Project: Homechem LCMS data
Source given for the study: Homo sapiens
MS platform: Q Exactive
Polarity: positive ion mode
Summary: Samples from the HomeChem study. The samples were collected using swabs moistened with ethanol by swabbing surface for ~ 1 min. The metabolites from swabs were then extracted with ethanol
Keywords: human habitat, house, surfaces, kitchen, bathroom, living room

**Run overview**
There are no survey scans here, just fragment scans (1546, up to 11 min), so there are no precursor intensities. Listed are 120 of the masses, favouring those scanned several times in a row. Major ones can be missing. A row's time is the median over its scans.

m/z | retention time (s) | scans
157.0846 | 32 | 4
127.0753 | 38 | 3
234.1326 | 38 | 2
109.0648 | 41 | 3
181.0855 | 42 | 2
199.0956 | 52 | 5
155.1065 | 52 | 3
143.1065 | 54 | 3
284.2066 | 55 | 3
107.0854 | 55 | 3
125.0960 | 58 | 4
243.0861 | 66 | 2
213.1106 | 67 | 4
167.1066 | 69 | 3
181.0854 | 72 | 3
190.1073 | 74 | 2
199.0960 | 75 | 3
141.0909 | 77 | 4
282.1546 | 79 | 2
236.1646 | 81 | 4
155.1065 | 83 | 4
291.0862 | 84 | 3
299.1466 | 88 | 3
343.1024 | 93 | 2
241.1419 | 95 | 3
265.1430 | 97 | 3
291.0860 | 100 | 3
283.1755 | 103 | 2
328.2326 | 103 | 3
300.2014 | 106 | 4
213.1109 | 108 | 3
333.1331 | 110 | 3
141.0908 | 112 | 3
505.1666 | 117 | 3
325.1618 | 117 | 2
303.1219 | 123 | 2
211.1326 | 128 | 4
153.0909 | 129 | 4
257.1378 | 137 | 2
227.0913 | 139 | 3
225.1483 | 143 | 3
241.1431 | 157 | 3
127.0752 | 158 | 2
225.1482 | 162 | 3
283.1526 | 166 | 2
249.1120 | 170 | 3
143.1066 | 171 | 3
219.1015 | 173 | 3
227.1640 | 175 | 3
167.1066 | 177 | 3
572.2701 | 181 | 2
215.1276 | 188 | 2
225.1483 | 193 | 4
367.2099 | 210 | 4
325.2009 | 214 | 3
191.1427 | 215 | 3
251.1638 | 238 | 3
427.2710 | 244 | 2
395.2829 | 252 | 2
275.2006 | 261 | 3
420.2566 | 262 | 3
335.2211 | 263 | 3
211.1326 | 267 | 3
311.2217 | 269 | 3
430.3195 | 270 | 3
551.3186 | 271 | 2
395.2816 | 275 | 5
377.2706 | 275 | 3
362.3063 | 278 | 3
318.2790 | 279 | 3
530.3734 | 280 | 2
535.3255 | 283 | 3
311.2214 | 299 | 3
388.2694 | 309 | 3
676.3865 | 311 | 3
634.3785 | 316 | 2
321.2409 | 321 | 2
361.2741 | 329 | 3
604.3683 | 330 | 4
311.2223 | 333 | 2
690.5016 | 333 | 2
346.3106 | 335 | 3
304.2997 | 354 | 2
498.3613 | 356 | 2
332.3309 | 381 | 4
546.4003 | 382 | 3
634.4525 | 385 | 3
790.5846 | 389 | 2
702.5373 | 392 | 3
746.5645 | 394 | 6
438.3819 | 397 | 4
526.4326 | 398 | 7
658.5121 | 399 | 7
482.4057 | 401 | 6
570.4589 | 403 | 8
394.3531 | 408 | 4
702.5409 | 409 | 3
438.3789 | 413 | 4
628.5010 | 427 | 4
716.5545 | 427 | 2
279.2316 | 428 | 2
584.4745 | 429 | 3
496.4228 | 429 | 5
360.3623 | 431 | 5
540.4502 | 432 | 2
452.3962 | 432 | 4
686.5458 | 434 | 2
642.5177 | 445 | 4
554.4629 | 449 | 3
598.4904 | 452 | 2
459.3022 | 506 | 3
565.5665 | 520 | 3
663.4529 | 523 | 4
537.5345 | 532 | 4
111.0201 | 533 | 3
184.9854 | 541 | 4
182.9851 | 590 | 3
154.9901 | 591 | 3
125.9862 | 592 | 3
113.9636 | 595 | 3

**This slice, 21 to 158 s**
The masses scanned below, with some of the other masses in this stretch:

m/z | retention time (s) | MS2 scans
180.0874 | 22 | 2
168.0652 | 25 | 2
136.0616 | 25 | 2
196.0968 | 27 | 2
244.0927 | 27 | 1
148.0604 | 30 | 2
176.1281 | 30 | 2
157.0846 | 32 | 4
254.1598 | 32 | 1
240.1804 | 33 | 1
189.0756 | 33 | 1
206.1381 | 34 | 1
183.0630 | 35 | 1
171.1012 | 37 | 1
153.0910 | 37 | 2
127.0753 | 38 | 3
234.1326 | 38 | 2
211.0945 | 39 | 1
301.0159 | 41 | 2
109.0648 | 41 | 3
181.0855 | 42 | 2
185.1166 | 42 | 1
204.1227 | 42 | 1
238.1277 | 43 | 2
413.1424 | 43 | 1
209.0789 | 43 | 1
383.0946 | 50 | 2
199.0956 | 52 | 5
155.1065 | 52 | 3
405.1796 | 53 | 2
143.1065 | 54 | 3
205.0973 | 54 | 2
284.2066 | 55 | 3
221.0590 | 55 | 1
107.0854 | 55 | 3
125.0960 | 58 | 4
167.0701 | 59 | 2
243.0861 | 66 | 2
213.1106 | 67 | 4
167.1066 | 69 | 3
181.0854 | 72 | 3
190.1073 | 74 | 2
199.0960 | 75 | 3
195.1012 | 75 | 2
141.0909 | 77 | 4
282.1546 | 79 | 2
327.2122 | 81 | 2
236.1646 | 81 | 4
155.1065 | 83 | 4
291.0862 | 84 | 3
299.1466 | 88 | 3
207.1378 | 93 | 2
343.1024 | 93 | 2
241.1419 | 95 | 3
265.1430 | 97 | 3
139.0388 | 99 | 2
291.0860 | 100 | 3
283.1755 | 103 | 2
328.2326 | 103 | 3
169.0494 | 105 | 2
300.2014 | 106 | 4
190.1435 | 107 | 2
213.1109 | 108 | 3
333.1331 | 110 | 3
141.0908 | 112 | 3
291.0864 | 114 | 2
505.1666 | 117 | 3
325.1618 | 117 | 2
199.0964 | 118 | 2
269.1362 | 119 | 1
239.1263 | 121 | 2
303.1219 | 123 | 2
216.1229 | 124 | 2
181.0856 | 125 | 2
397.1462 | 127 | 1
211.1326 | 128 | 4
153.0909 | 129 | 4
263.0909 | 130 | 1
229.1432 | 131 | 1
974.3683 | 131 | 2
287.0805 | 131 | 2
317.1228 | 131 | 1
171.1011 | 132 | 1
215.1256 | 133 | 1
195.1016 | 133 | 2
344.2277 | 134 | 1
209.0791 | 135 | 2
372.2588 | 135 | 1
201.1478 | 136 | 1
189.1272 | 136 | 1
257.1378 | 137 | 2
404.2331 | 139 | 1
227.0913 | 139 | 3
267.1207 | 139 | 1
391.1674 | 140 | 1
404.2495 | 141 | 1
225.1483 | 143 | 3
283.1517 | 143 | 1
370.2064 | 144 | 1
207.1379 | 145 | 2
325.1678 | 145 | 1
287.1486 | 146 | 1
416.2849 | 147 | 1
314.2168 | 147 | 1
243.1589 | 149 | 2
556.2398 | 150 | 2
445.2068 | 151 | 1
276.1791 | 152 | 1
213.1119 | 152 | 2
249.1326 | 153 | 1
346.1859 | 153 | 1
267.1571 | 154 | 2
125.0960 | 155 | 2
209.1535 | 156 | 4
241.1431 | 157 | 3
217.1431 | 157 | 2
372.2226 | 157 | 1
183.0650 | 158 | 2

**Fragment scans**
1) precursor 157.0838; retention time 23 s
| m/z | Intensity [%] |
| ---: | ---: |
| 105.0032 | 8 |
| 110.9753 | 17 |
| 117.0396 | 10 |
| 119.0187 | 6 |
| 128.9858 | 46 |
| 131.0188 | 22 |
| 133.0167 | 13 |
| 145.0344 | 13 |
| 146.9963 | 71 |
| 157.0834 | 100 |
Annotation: No confident match or formula.

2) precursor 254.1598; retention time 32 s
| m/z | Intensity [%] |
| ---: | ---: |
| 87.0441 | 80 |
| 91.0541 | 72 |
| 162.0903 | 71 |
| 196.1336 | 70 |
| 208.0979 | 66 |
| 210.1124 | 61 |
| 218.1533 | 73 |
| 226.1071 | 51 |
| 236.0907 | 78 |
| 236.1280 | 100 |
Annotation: Best ion formula, uncertain: C10H24NO6+. This ion alone may not settle the call.

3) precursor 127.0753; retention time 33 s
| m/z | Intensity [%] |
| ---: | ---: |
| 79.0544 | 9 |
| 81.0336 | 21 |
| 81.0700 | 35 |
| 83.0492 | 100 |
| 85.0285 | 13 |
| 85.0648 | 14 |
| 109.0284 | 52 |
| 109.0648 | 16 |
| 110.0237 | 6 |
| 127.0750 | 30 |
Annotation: C7H11O2+; most likely C7H10O2 as [M+H]+. No structure assigned. Estimated probability 0.77.
Assigned peaks:
  79.0544 C6H7+
  81.0336 C5H5O+
  81.0700 C6H9+
  83.0492 C5H7O+
  85.0285 C4H5O2+
  85.0648 C5H9O+
  109.0648 C7H9O+
  127.0750 C7H11O2+ (precursor)
Possible structures for C7H10O2 [M+H]+ (probability):
  9% 2-oxohept-3-enal, CCCC=CC(=O)C=O
  6% 5-propylfuran-3-one, CCCC1=CC(=O)CO1
  4% 2-propylbut-2-enedial, CCCC(C=O)=CC=O
  4% 4-oxohept-2-enal, CCCC(=O)C=CC=O
  77% other

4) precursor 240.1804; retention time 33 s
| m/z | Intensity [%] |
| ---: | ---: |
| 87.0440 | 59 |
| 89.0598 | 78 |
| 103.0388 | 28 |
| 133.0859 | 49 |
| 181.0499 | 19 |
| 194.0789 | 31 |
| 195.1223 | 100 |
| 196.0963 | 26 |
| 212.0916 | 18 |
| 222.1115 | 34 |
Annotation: Best ion formula, uncertain: C10H26NO5+.

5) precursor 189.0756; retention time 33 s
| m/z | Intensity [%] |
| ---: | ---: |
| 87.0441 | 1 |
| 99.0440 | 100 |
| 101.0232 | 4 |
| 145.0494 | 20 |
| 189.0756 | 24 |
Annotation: Best ion formula, uncertain: C8H13O5+. Estimated probability 0.76.
Assigned peaks:
  99.0440 C5H7O2+
  101.0232 C4H5O3+
  145.0494 C6H9O4+
  189.0756 C8H13O5+ (precursor)

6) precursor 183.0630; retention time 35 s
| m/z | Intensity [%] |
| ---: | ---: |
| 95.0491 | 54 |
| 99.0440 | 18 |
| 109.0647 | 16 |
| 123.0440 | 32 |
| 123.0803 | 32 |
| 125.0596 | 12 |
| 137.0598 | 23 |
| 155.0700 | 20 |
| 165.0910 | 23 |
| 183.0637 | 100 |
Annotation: Fragments with one fitting formula: 155.0700 C8H11O3+, 99.0440 C5H7O2+.

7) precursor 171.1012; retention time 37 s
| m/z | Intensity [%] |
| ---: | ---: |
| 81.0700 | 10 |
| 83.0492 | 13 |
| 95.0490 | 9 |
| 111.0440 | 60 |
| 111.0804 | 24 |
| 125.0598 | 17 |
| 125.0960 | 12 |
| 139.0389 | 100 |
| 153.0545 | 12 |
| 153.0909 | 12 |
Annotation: C9H15O3+; most likely C9H14O3 as [M+H]+. No structure assigned. Estimated probability 0.80.
Assigned peaks:
  81.0700 C6H9+
  83.0492 C5H7O+
  95.0490 C6H7O+
  111.0440 C6H7O2+
  111.0804 C7H11O+
  125.0598 C7H9O2+
  125.0960 C8H13O+
  153.0909 C9H13O2+

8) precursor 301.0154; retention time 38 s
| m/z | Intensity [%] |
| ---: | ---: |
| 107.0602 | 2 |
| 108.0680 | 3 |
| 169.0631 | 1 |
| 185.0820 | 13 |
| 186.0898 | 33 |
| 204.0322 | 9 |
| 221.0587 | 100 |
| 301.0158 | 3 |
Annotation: Losses from the precursor: SO3 to 221.0587. Tentative formulas, best first: C10H10ClN4O3S+, score 0.38.

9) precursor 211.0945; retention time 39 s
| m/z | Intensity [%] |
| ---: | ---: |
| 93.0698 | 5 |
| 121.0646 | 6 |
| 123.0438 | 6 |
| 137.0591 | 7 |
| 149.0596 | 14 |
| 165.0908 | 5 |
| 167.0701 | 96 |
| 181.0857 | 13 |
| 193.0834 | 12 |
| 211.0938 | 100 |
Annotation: Best ion formula, uncertain: C9H16NaO4+. A better scan would help confirm this.

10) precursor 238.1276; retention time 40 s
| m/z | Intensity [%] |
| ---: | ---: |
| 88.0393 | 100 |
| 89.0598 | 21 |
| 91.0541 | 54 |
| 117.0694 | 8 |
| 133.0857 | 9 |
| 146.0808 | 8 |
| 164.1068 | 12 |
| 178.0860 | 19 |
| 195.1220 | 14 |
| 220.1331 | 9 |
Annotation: Likely 2-[2-[2-(2-hydroxyethoxy)ethoxy]ethoxy]ethyl carbamate, NC(=O)OCCOCCOCCOCCO (C9H19NO6, [M+H]+). Estimated probability 0.73. Class: Carboxylic acids and derivatives.
Assigned peaks:
  88.0393 C3H6NO2+
  89.0598 C4H9O2+ (piece *CCOCCO)
  91.0541 C7H7+
  133.0857 C6H13O3+ (piece *CCOCCOCCO)
  146.0808 C6H12NO3+
  195.1220 C8H19O5+
Possible structures for C9H19NO6 [M+H]+ (probability):
  73% 2-[2-[2-(2-hydroxyethoxy)ethoxy]ethoxy]ethyl carbamate, NC(=O)OCCOCCOCCOCCO
  27% other

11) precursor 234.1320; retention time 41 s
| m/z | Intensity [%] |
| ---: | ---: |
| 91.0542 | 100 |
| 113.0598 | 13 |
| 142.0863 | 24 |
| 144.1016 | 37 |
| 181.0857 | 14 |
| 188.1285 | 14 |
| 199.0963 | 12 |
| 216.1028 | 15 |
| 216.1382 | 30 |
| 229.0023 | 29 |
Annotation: Fragments with one fitting formula: 144.1016 C7H14NO2+, 142.0863 C7H12NO2+, 113.0598 C6H9O2+, 91.0542 C7H7+.

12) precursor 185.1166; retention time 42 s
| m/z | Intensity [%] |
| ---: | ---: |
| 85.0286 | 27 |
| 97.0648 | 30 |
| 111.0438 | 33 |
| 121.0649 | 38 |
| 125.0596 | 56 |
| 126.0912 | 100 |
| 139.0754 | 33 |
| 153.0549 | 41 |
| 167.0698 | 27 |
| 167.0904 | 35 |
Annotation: Composition C10H17O3+; not identified further. A better scan would help confirm this. Estimated probability 0.95.
Assigned peaks:
  85.0286 C4H5O2+
  97.0648 C6H9O+
  111.0438 C6H7O2+
  121.0649 C8H9O+
  125.0596 C7H9O2+
  139.0754 C8H11O2+

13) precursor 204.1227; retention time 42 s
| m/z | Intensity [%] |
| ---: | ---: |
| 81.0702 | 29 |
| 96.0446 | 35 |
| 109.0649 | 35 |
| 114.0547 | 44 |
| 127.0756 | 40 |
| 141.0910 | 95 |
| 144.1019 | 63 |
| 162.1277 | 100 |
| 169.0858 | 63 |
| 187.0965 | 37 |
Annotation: Composition C9H18NO4+; not identified further. Estimated probability 0.99.
Assigned peaks:
  81.0702 C6H9+
  96.0446 C5H6NO+
  109.0649 C7H9O+
  114.0547 C5H8NO2+
  127.0756 C7H11O2+
  141.0910 C8H13O2+
  144.1019 C7H14NO2+
  169.0858 C9H13O3+
  187.0965 C9H15O4+

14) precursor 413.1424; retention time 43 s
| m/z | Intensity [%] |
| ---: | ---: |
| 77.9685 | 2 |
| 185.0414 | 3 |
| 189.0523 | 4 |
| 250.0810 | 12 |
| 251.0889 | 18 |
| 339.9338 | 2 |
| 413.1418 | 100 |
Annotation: [M+Na]+ of C17H26O10; a weak lead is COc1cc(CC(O)CO)cc(OC)c1OC1OC(CO)C(O)C(O)C1O or something close to it. Estimated probability 0.62.
Assigned peaks:
  185.0414 C6H10NaO5+
  189.0523 C9H10NaO3+
  250.0810 C11H15NaO5+•
  251.0889 C11H16NaO5+
  413.1418 C17H26NaO10+ (precursor)

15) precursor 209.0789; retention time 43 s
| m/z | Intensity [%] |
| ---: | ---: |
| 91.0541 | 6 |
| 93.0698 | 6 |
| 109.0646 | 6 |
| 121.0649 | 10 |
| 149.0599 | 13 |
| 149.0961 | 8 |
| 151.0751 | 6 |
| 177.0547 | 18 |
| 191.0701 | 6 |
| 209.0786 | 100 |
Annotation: Best ion formula, uncertain: C9H14NaO4+. This ion alone may not settle the call. Estimated probability 0.60.
Assigned peaks:
  91.0541 C7H7+
  93.0698 C7H9+
  109.0646 C7H9O+
  121.0649 C8H9O+
  149.0599 C9H9O2+
  151.0751 C9H11O2+
  209.0786 C9H14NaO4+ (precursor)

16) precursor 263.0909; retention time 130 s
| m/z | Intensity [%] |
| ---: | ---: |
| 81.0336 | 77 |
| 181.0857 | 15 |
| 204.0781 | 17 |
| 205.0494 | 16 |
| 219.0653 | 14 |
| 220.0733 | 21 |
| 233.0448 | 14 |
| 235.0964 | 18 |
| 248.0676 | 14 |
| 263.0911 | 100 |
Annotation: Composition C14H15O5+; not identified further. Estimated probability 0.99.
Assigned peaks:
  81.0336 C5H5O+
  181.0857 C10H13O3+
  204.0781 C12H12O3+•
  205.0494 C11H9O4+
  219.0653 C12H11O4+
  220.0733 C12H12O4+•
  233.0448 C12H9O5+
  235.0964 C13H15O4+
  248.0676 C13H12O5+•
  263.0911 C14H15O5+ (precursor)

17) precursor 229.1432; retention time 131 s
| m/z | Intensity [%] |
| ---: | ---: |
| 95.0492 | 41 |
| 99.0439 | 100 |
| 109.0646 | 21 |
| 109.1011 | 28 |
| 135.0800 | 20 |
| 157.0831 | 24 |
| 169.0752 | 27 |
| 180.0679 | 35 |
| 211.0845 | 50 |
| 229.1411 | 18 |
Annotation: C12H21O4+; most likely C12H20O4 as [M+H]+. No structure assigned. Estimated probability 0.90.
Assigned peaks:
  95.0492 C6H7O+
  99.0439 C5H7O2+
  109.0646 C7H9O+
  109.1011 C8H13+
  135.0800 C9H11O+
  229.1411 C12H21O4+ (precursor)

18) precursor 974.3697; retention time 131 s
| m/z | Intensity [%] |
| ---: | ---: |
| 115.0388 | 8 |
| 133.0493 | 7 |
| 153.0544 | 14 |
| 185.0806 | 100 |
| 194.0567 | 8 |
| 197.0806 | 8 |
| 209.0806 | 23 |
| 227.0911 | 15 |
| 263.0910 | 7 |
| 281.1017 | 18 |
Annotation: Best ion formula, uncertain: C40H64NO26+. Estimated probability 0.67.
Assigned peaks:
  115.0388 C5H7O3+
  133.0493 C5H9O4+
  153.0544 C8H9O3+
  185.0806 C9H13O4+
  197.0806 C10H13O4+
  209.0806 C11H13O4+
  227.0911 C11H15O5+
  263.0910 C14H15O5+
  281.1017 C14H17O6+

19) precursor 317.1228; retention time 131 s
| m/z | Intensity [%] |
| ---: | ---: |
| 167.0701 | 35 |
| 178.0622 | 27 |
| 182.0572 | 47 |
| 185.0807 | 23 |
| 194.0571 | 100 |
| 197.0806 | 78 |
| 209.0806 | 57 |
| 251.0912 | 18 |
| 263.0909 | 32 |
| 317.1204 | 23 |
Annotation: C14H21O8+; most likely C14H20O8 as [M+H]+. No structure assigned. Estimated probability 0.97.
Assigned peaks:
  167.0701 C9H11O3+
  178.0622 C10H10O3+•
  182.0572 C9H10O4+•
  185.0807 C9H13O4+
  194.0571 C10H10O4+•
  197.0806 C10H13O4+
  209.0806 C11H13O4+
  251.0912 C13H15O5+
  263.0909 C14H15O5+
  317.1204 C14H21O8+ (precursor)

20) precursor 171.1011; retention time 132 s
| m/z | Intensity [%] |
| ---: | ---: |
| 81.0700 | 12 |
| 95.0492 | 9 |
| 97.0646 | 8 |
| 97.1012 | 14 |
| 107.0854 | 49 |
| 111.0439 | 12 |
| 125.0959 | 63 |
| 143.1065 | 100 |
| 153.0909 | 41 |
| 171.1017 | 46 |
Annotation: Composition C9H15O3+; not identified further. Estimated probability 1.00.
Assigned peaks:
  81.0700 C6H9+
  95.0492 C6H7O+
  97.0646 C6H9O+
  97.1012 C7H13+
  107.0854 C8H11+
  111.0439 C6H7O2+
  125.0959 C8H13O+
  143.1065 C8H15O2+
  153.0909 C9H13O2+
  171.1017 C9H15O3+ (precursor)

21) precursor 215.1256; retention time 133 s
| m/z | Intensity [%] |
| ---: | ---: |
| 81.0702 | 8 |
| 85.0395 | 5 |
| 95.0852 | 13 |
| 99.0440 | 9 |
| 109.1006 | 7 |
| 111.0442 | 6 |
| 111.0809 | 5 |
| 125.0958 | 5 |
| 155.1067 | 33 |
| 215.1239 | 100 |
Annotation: C9H20NaO4+; most likely C9H20O4 as [M+Na]+. No structure assigned. This ion alone may not settle the call. Estimated probability 0.79.
Assigned peaks:
  81.0702 C6H9+
  95.0852 C7H11+
  99.0440 C5H7O2+
  109.1006 C8H13+
  111.0809 C7H11O+
  125.0958 C8H13O+
  155.1067 C9H15O2+
  215.1239 C9H20NaO4+ (precursor)

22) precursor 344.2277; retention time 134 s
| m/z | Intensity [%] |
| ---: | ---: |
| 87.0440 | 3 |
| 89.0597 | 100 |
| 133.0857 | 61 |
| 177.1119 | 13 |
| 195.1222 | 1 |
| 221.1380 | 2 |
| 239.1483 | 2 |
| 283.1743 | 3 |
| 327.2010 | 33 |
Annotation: Best structure, with high confidence: heptaethylene glycol, OCCOCCOCCOCCOCCOCCOCCO (C14H30O8, [M+NH4]+). Estimated probability 0.96. Class: Organooxygen compounds.
Assigned peaks:
  89.0597 C4H9O2+ (piece *CCOCCO)
  133.0857 C6H13O3+ (piece *CCOCCOCCO)
  177.1119 C8H17O4+ (piece *CCOCCOCCOCCO)
  327.2010 C14H31O8+
Possible structures for C14H30O8 [M+NH4]+ (probability):
  96% heptaethylene glycol, OCCOCCOCCOCCOCCOCCOCCO
  4% other

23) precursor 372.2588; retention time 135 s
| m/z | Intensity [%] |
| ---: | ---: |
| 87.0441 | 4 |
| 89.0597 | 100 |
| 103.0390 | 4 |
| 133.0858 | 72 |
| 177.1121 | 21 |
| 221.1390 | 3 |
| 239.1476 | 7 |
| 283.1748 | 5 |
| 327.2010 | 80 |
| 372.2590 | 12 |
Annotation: C16H38NO8+; most likely C16H34O8 as [M+NH4]+. No structure assigned. Estimated probability 0.95. Class: Organooxygen compounds.
Assigned peaks:
  89.0597 C4H9O2+
  133.0858 C6H13O3+
  177.1121 C8H17O4+
  239.1476 C10H23O6+
  283.1748 C12H27O7+
  327.2010 C14H31O8+
  372.2590 C16H38NO8+ (precursor)
Possible structures for C16H34O8 [M+NH4]+ (probability):
  20% CCOCCOCCOCCOCCOCCOCCOCCO
  80% other

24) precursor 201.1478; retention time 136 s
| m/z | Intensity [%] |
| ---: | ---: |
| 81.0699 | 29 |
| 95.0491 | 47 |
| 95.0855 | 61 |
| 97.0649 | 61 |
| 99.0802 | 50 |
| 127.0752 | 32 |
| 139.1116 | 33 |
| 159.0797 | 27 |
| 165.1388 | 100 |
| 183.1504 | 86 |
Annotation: C11H21O3+; most likely C11H20O3 as [M+H]+. No structure assigned. Estimated probability 0.94.
Assigned peaks:
  81.0699 C6H9+
  95.0491 C6H7O+
  95.0855 C7H11+
  97.0649 C6H9O+
  99.0802 C6H11O+
  127.0752 C7H11O2+
  139.1116 C9H15O+

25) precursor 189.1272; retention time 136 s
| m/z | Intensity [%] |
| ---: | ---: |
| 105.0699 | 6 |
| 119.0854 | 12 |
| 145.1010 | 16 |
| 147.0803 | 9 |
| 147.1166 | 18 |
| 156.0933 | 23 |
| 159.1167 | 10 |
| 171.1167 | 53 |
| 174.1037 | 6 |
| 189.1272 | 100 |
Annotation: Composition C13H17O+; not identified further. Estimated probability 1.00.
Assigned peaks:
  105.0699 C8H9+
  119.0854 C9H11+
  145.1010 C11H13+
  147.0803 C10H11O+
  147.1166 C11H15+
  156.0933 C12H12+•
  159.1167 C12H15+
  171.1167 C13H15+
  174.1037 C12H14O+•
  189.1272 C13H17O+ (precursor)

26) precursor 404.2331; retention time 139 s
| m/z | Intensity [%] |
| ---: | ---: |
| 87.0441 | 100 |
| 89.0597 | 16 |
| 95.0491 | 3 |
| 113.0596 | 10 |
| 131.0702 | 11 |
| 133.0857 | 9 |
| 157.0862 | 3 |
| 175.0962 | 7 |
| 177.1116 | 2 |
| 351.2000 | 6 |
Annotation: Fragments with one fitting formula: 133.0857 C6H13O3+, 131.0702 C6H11O3+, 113.0596 C6H9O2+, 89.0597 C4H9O2+, 87.0441 C4H7O2+.

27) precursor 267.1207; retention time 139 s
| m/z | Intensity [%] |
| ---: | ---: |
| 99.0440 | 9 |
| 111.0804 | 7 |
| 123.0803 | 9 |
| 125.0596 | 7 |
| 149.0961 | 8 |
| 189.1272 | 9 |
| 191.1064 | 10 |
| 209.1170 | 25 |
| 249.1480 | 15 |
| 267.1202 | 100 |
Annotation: C12H20NaO5+; most likely C12H20O5 as [M+Na]+. No structure assigned. Estimated probability 0.87.
Assigned peaks:
  99.0440 C5H7O2+
  111.0804 C7H11O+
  123.0803 C8H11O+
  125.0596 C7H9O2+
  149.0961 C10H13O+
  191.1064 C12H15O2+
  209.1170 C12H17O3+
  267.1202 C12H20NaO5+ (precursor)

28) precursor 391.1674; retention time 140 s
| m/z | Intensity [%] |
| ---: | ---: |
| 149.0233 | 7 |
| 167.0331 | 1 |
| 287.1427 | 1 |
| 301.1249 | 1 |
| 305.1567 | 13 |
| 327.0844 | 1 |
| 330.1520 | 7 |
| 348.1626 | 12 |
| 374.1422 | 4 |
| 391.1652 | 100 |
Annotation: Losses from the precursor: NH3 to 374.1422, HNCO to 348.1626. Tentative formulas, best first: C20H27N2O4S+, score 0.64. Assuming C20H27N2O4S+: assigned product ions: 374.1422 C20H24NO4S+, 348.1626 C19H26NO3S+, 330.1520 C19H24NO2S+, 305.1567 C18H25O2S+, 301.1249 C18H21O2S+, 287.1427 C13H23N2O3S+, 167.0331 C8H7O4+, 149.0233 C8H5O3+.

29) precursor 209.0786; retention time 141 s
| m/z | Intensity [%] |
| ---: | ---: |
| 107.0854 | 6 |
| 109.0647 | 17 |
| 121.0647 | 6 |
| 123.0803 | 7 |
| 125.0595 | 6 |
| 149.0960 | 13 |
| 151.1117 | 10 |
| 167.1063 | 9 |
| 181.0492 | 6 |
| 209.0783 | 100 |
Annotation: C9H14NaO4+; most likely C9H14O4 as [M+Na]+. No structure assigned. This ion alone may not settle the call. Estimated probability 0.81.
Assigned peaks:
  107.0854 C8H11+
  109.0647 C7H9O+
  121.0647 C8H9O+
  123.0803 C8H11O+
  125.0595 C7H9O2+
  209.0783 C9H14NaO4+ (precursor)

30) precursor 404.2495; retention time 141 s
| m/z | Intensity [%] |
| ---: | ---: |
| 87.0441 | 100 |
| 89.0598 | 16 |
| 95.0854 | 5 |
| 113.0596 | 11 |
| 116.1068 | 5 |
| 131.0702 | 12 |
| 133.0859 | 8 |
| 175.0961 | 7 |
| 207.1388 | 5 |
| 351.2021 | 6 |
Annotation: Best ion formula, uncertain: C16H38NO10+. This ion alone may not settle the call. Estimated probability 0.63.
Assigned peaks:
  87.0441 C4H7O2+
  89.0598 C4H9O2+
  95.0854 C7H11+
  113.0596 C6H9O2+
  116.1068 C6H14NO+
  131.0702 C6H11O3+
  133.0859 C6H13O3+
  175.0961 C8H15O4+
  351.2021 C16H31O8+

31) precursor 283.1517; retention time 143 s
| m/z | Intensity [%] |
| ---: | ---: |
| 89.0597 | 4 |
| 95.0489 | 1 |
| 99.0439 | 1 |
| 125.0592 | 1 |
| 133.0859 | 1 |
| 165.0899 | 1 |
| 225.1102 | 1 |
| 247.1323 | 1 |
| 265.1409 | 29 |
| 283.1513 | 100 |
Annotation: C13H24NaO5+; most likely C13H24O5 as [M+Na]+. No structure assigned. Estimated probability 0.80.
Assigned peaks:
  89.0597 C4H9O2+
  133.0859 C6H13O3+
  265.1409 C13H22NaO4+
  283.1513 C13H24NaO5+ (precursor)

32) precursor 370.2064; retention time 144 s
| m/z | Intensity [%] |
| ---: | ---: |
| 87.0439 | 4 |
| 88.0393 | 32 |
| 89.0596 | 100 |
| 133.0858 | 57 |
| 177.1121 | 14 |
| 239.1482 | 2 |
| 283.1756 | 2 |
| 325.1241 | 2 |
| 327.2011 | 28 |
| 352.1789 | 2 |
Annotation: C15H32NO9+; most likely C15H31NO9 as [M+H]+. No structure assigned. Estimated probability 0.84.
Assigned peaks:
  88.0393 C3H6NO2+
  89.0596 C4H9O2+
  133.0858 C6H13O3+
  177.1121 C8H17O4+
  327.2011 C14H31O8+
Possible structures for C15H31NO9 [M+H]+ (probability):
  19% NC(=O)OCCOCCOCCOCCOCCOCCOCCO (in silico)
  81% other

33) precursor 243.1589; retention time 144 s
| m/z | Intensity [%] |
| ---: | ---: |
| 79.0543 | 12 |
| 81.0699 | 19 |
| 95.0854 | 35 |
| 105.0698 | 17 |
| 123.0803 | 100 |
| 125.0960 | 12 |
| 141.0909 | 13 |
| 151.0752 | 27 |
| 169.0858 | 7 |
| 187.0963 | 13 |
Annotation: C13H23O4+; most likely C13H22O4 as [M+H]+. No structure assigned. Estimated probability 0.89.
Assigned peaks:
  79.0543 C6H7+
  81.0699 C6H9+
  95.0854 C7H11+
  105.0698 C8H9+
  123.0803 C8H11O+
  125.0960 C8H13O+
  141.0909 C8H13O2+
  169.0858 C9H13O3+
  187.0963 C9H15O4+

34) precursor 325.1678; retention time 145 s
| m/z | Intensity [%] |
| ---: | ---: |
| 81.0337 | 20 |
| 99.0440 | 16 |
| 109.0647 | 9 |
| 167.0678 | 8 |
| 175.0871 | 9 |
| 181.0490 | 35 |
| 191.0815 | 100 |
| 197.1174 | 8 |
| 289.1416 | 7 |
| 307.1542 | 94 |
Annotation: Fragments with one fitting formula: 109.0647 C7H9O+, 99.0440 C5H7O2+, 81.0337 C5H5O+.

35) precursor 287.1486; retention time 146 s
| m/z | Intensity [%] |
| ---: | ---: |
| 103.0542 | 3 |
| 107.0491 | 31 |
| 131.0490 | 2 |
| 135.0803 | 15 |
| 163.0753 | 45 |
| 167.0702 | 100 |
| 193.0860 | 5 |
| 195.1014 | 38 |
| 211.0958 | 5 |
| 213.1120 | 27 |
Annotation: [M+H]+ of C14H22O6; best candidate, uncertain: COc1cc(CCCO)cc(OC)c1OC(CO)CO. Estimated probability 0.68. Class: Benzene and substituted derivatives.
Assigned peaks:
  107.0491 C7H7O+
  135.0803 C9H11O+
  167.0702 C9H11O3+
  193.0860 C11H13O3+
  195.1014 C11H15O3+
  211.0958 C11H15O4+
  213.1120 C11H17O4+
Possible structures for C14H22O6 [M+H]+ (probability):
  68% COc1cc(CCCO)cc(OC)c1OC(CO)CO
  32% other

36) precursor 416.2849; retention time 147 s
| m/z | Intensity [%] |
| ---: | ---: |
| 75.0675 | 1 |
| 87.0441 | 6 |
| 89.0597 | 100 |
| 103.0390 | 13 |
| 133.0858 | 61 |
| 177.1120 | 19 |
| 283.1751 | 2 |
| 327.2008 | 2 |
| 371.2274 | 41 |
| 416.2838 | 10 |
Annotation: C18H42NO9+; most likely C18H38O9 as [M+NH4]+. No structure assigned. Estimated probability 0.84. Class: Organooxygen compounds.
Assigned peaks:
  87.0441 C4H7O2+
  89.0597 C4H9O2+
  103.0390 C4H7O3+
  133.0858 C6H13O3+
  177.1120 C8H17O4+
  371.2274 C16H35O9+
  416.2838 C18H42NO9+ (precursor)
Possible structures for C18H38O9 [M+NH4]+ (probability):
  41% 3,6,9,12,15,18,21,24-octaoxahexacosan-1-ol, CCOCCOCCOCCOCCOCCOCCOCCOCCO
  59% other

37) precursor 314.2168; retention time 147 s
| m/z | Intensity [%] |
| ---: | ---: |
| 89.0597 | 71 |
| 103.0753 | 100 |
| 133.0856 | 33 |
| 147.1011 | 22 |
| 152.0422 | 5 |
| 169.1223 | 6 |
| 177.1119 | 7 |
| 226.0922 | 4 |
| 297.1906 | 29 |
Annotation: Likely hexaethylene glycol monomethyl ether, COCCOCCOCCOCCOCCOCCO (C13H28O7, [M+NH4]+). Estimated probability 0.80. Class: Organooxygen compounds.
Assigned peaks:
  89.0597 C4H9O2+
  103.0753 C5H11O2+ (piece *CCOCCOC)
  133.0856 C6H13O3+
  147.1011 C7H15O3+ (piece *CCOCCOCCOC)
  169.1223 C10H17O2+
  297.1906 C13H29O7+
Possible structures for C13H28O7 [M+NH4]+ (probability):
  80% hexaethylene glycol monomethyl ether, COCCOCCOCCOCCOCCOCCO
  20% other

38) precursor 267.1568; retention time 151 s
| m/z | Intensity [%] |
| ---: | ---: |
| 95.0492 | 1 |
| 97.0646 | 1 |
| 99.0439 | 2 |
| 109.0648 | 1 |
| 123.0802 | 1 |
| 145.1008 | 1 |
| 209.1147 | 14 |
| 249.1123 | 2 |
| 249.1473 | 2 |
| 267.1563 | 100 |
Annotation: Composition C13H24NaO4+; not identified further. A better scan would help confirm this. Estimated probability 0.92.
Assigned peaks:
  95.0492 C6H7O+
  97.0646 C6H9O+
  99.0439 C5H7O2+
  109.0648 C7H9O+
  123.0802 C8H11O+
  145.1008 C11H13+
  209.1147 C10H18NaO3+
  267.1563 C13H24NaO4+ (precursor)
Possible structures for C13H24O4 [M+Na]+ (probability):
  23% 6-(1-hydroxybutyl)-2,2,6-trimethyloxane-3-carboxylic acid, CCCC(O)C1(C)CCC(C(=O)O)C(C)(C)O1
  8% CC(C)C(O)C1(C)CCC(C(=O)O)C(C)(C)O1
  3% COC(=O)C1CCC(C)(C(C)(C)O)OC1(C)C
  66% other

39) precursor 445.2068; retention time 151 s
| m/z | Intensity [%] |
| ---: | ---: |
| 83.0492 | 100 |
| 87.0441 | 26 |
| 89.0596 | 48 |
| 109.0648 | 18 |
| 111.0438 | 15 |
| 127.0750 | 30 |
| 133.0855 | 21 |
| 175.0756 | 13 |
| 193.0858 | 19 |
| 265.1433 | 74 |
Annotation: C21H33O10+; most likely C21H32O10 as [M+H]+. No structure assigned. Estimated probability 0.84.
Assigned peaks:
  83.0492 C5H7O+
  87.0441 C4H7O2+
  89.0596 C4H9O2+
  109.0648 C7H9O+
  111.0438 C6H7O2+
  127.0750 C7H11O2+
  133.0855 C6H13O3+
  175.0756 C11H11O2+
  193.0858 C11H13O3+
  265.1433 C15H21O4+

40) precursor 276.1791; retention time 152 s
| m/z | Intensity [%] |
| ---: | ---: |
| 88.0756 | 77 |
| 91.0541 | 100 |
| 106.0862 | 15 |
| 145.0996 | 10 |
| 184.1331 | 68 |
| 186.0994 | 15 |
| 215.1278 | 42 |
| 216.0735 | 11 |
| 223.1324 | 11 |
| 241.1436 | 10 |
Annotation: Best ion formula, uncertain: C13H26NO5+. A better scan would help confirm this. Estimated probability 0.58.
Assigned peaks:
  88.0756 C4H10NO+
  91.0541 C7H7+
  106.0862 C4H12NO2+
  184.1331 C10H18NO2+
  215.1278 C11H19O4+
  223.1324 C13H19O3+
  241.1436 C13H21O4+

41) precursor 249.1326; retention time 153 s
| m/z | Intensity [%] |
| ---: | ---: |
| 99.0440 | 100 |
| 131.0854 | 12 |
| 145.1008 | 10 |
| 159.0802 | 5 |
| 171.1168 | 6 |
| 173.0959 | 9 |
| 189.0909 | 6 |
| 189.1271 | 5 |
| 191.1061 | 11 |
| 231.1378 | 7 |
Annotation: C11H21O6+; most likely C11H20O6 as [M+H]+. No structure assigned. Estimated probability 0.79.
Assigned peaks:
  99.0440 C5H7O2+
  131.0854 C10H11+
  159.0802 C11H11O+
Possible structures for C11H20O6 [M+H]+ (probability):
  44% 2-[2-[2-(2-hydroxyethoxy)ethoxy]ethoxy]ethyl prop-2-enoate, C=CC(=O)OCCOCCOCCOCCO
  3% 2-[2-(2-hydroxyethoxy)ethoxy]ethyl 4-oxopentanoate, CC(=O)CCC(=O)OCCOCCOCCO
  53% other

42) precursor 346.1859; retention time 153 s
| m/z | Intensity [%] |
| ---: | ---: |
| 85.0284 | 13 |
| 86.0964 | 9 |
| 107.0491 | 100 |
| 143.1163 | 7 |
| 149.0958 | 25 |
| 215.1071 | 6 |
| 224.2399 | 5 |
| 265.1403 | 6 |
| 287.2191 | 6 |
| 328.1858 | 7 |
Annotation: [M+NH4]+ of C16H24O7; a weak lead is Rhododendrin, CC(CCc1ccc(O)cc1)OC1OC(CO)C(O)C(O)C1O or something close to it. Estimated probability 0.56.
Assigned peaks:
  85.0284 C4H5O2+
  107.0491 C7H7O+
  149.0958 C10H13O+
  215.1071 C14H15O2+

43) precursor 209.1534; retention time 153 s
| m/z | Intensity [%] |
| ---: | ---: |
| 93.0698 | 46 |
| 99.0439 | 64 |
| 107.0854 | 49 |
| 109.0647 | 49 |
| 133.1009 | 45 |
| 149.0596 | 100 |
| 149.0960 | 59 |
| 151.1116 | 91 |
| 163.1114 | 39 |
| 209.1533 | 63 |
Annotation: Composition C13H21O2+; not identified further. Estimated probability 1.00.
Assigned peaks:
  93.0698 C7H9+
  99.0439 C5H7O2+
  107.0854 C8H11+
  109.0647 C7H9O+
  133.1009 C10H13+
  149.0960 C10H13O+
  151.1116 C10H15O+
  163.1114 C11H15O+
  209.1533 C13H21O2+ (precursor)

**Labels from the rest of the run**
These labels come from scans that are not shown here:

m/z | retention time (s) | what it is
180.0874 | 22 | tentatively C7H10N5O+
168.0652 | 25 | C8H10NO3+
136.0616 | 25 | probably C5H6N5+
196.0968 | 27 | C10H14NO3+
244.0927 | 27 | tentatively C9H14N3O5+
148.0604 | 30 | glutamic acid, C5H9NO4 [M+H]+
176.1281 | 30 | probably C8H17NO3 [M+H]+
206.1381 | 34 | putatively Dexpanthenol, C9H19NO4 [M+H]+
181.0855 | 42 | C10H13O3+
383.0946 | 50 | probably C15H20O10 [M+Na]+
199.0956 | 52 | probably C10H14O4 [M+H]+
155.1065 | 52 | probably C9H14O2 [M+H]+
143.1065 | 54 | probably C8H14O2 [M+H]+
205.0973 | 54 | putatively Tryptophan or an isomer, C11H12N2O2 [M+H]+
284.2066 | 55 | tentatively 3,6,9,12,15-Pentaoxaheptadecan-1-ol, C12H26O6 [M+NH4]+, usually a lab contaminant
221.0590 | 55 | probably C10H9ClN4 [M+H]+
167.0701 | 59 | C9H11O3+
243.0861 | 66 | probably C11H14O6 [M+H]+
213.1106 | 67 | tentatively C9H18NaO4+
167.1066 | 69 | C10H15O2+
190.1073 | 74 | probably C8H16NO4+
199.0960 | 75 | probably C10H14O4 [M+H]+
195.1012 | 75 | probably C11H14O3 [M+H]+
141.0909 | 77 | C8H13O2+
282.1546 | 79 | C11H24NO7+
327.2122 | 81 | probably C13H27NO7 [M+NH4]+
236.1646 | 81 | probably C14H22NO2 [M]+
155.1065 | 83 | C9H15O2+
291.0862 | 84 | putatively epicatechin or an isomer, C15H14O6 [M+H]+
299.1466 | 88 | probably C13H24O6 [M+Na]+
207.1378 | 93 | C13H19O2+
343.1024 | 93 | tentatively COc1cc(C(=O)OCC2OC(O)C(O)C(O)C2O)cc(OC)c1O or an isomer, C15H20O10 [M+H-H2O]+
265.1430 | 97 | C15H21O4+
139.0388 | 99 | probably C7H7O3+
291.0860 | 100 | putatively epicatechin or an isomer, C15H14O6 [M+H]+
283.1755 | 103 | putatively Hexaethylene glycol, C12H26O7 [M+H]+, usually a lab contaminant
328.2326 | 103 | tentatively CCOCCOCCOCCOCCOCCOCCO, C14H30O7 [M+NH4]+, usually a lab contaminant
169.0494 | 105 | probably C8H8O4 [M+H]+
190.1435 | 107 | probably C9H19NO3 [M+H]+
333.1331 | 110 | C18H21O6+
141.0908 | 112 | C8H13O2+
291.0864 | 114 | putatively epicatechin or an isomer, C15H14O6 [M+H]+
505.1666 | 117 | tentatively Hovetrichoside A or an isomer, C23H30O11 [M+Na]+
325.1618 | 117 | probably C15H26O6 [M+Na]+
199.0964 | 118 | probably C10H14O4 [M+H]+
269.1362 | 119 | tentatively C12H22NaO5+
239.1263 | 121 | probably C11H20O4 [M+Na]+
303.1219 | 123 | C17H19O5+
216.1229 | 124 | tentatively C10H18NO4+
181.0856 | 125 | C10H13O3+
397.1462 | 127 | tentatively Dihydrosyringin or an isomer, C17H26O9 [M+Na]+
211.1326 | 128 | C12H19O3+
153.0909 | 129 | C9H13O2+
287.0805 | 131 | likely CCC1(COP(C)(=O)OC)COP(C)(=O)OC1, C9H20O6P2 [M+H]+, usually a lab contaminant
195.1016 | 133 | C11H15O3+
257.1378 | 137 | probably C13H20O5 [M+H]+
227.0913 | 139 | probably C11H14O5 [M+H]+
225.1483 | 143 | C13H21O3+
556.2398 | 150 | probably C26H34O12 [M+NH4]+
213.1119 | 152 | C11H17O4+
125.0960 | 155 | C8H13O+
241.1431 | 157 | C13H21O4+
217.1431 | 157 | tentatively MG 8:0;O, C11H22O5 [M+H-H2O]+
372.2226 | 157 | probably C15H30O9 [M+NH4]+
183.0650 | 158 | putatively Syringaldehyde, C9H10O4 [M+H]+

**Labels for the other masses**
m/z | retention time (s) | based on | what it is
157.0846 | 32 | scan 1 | not assigned
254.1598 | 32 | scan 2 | tentatively C10H24NO6+
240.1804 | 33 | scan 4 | tentatively C10H26NO5+
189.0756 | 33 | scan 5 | tentatively C8H13O5+
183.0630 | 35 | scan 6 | not assigned
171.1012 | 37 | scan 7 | probably C9H14O3 [M+H]+
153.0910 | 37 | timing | probably [M+H-H2O]+ of the molecule that gives 171.1012 (C9H14O3)
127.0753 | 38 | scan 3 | probably C7H10O2 [M+H]+
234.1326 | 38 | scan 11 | not assigned
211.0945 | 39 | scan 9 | tentatively C9H16NaO4+
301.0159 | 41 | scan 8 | not assigned
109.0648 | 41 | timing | probably [M+H-H2O]+ of the molecule that gives 127.0753 (C7H10O2)
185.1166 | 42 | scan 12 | probably C10H17O3+
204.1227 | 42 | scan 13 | C9H18NO4+
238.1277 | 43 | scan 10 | likely 2-[2-[2-(2-hydroxyethoxy)ethoxy]ethoxy]ethyl carbamate, C9H19NO6 [M+H]+, usually a lab contaminant
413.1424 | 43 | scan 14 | tentatively COc1cc(CC(O)CO)cc(OC)c1OC1OC(CO)C(O)C(O)C1O or an isomer, C17H26O10 [M+Na]+
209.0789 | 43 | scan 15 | tentatively C9H14NaO4+
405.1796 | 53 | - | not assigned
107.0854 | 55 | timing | probably [M+H-2H2O]+ of the molecule that gives 143.1065 (C8H14O2)
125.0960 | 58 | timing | probably [M+H-H2O]+ of the molecule that gives 143.1065 (C8H14O2)
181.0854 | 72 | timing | probably [M+H-H2O]+ of the molecule that gives 199.0960 (C10H14O4)
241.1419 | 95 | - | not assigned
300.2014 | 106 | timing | probably [M+NH4]+ of the molecule that gives 283.1755 (putatively Hexaethylene glycol), usually a lab contaminant
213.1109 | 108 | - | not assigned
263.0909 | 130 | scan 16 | C14H15O5+
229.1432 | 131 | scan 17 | probably C12H20O4 [M+H]+
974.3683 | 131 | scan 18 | tentatively C40H64NO26+
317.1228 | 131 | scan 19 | probably C14H20O8 [M+H]+
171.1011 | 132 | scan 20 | C9H15O3+
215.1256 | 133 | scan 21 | probably C9H20O4 [M+Na]+
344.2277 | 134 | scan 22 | heptaethylene glycol, C14H30O8 [M+NH4]+, usually a lab contaminant
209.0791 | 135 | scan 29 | probably C9H14O4 [M+Na]+
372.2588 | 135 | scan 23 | probably C16H34O8 [M+NH4]+
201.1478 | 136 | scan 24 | probably C11H20O3 [M+H]+
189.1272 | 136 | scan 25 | C13H17O+
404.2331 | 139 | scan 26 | not assigned
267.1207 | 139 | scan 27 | probably C12H20O5 [M+Na]+
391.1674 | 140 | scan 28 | not assigned
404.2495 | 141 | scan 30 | tentatively C16H38NO10+
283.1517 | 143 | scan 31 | probably C13H24O5 [M+Na]+
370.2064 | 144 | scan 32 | probably C15H31NO9 [M+H]+
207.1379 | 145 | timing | probably [M+H-2H2O]+ of the molecule that gives 243.1589 (C13H22O4)
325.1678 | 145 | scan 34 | not assigned
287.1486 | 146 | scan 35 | tentatively COc1cc(CCCO)cc(OC)c1OC(CO)CO, C14H22O6 [M+H]+
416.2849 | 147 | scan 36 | probably C18H38O9 [M+NH4]+
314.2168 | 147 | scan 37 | likely hexaethylene glycol monomethyl ether, C13H28O7 [M+NH4]+, usually a lab contaminant
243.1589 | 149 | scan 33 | probably C13H22O4 [M+H]+
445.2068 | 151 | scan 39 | probably C21H32O10 [M+H]+
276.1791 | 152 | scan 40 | tentatively C13H26NO5+
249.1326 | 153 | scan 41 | probably C11H20O6 [M+H]+
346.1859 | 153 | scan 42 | tentatively Rhododendrin or an isomer, C16H24O7 [M+NH4]+
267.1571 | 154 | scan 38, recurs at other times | probably C13H24NaO4+ (perhaps background, or a peak's tail)
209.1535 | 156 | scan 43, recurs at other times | C13H21O2+ (perhaps background, or a peak's tail)

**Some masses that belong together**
- At 37 s, 2 masses probably come from one molecule, C9H14O3: 171.1012 [M+H]+ and 153.0910 [M+H-H2O]+.
- At 38 s, 2 masses probably come from one molecule, C7H10O2: 127.0753 [M+H]+ and 109.0648 [M+H-H2O]+.
- At 54 s, 3 masses probably come from one molecule, C8H14O2: 143.1065 [M+H]+, 125.0960 [M+H-H2O]+ and 107.0854 [M+H-2H2O]+.
- At 75 s, 2 masses probably come from one molecule, C10H14O4: 199.0960 [M+H]+ and 181.0854 [M+H-H2O]+.
- At 103 s, 2 masses probably come from one molecule, putatively Hexaethylene glycol (C12H26O7), usually a lab contaminant: 283.1755 [M+H]+ and 300.2014 [M+NH4]+.
- At 149 s, 2 masses probably come from one molecule, C13H22O4: 243.1589 [M+H]+ and 207.1379 [M+H-2H2O]+.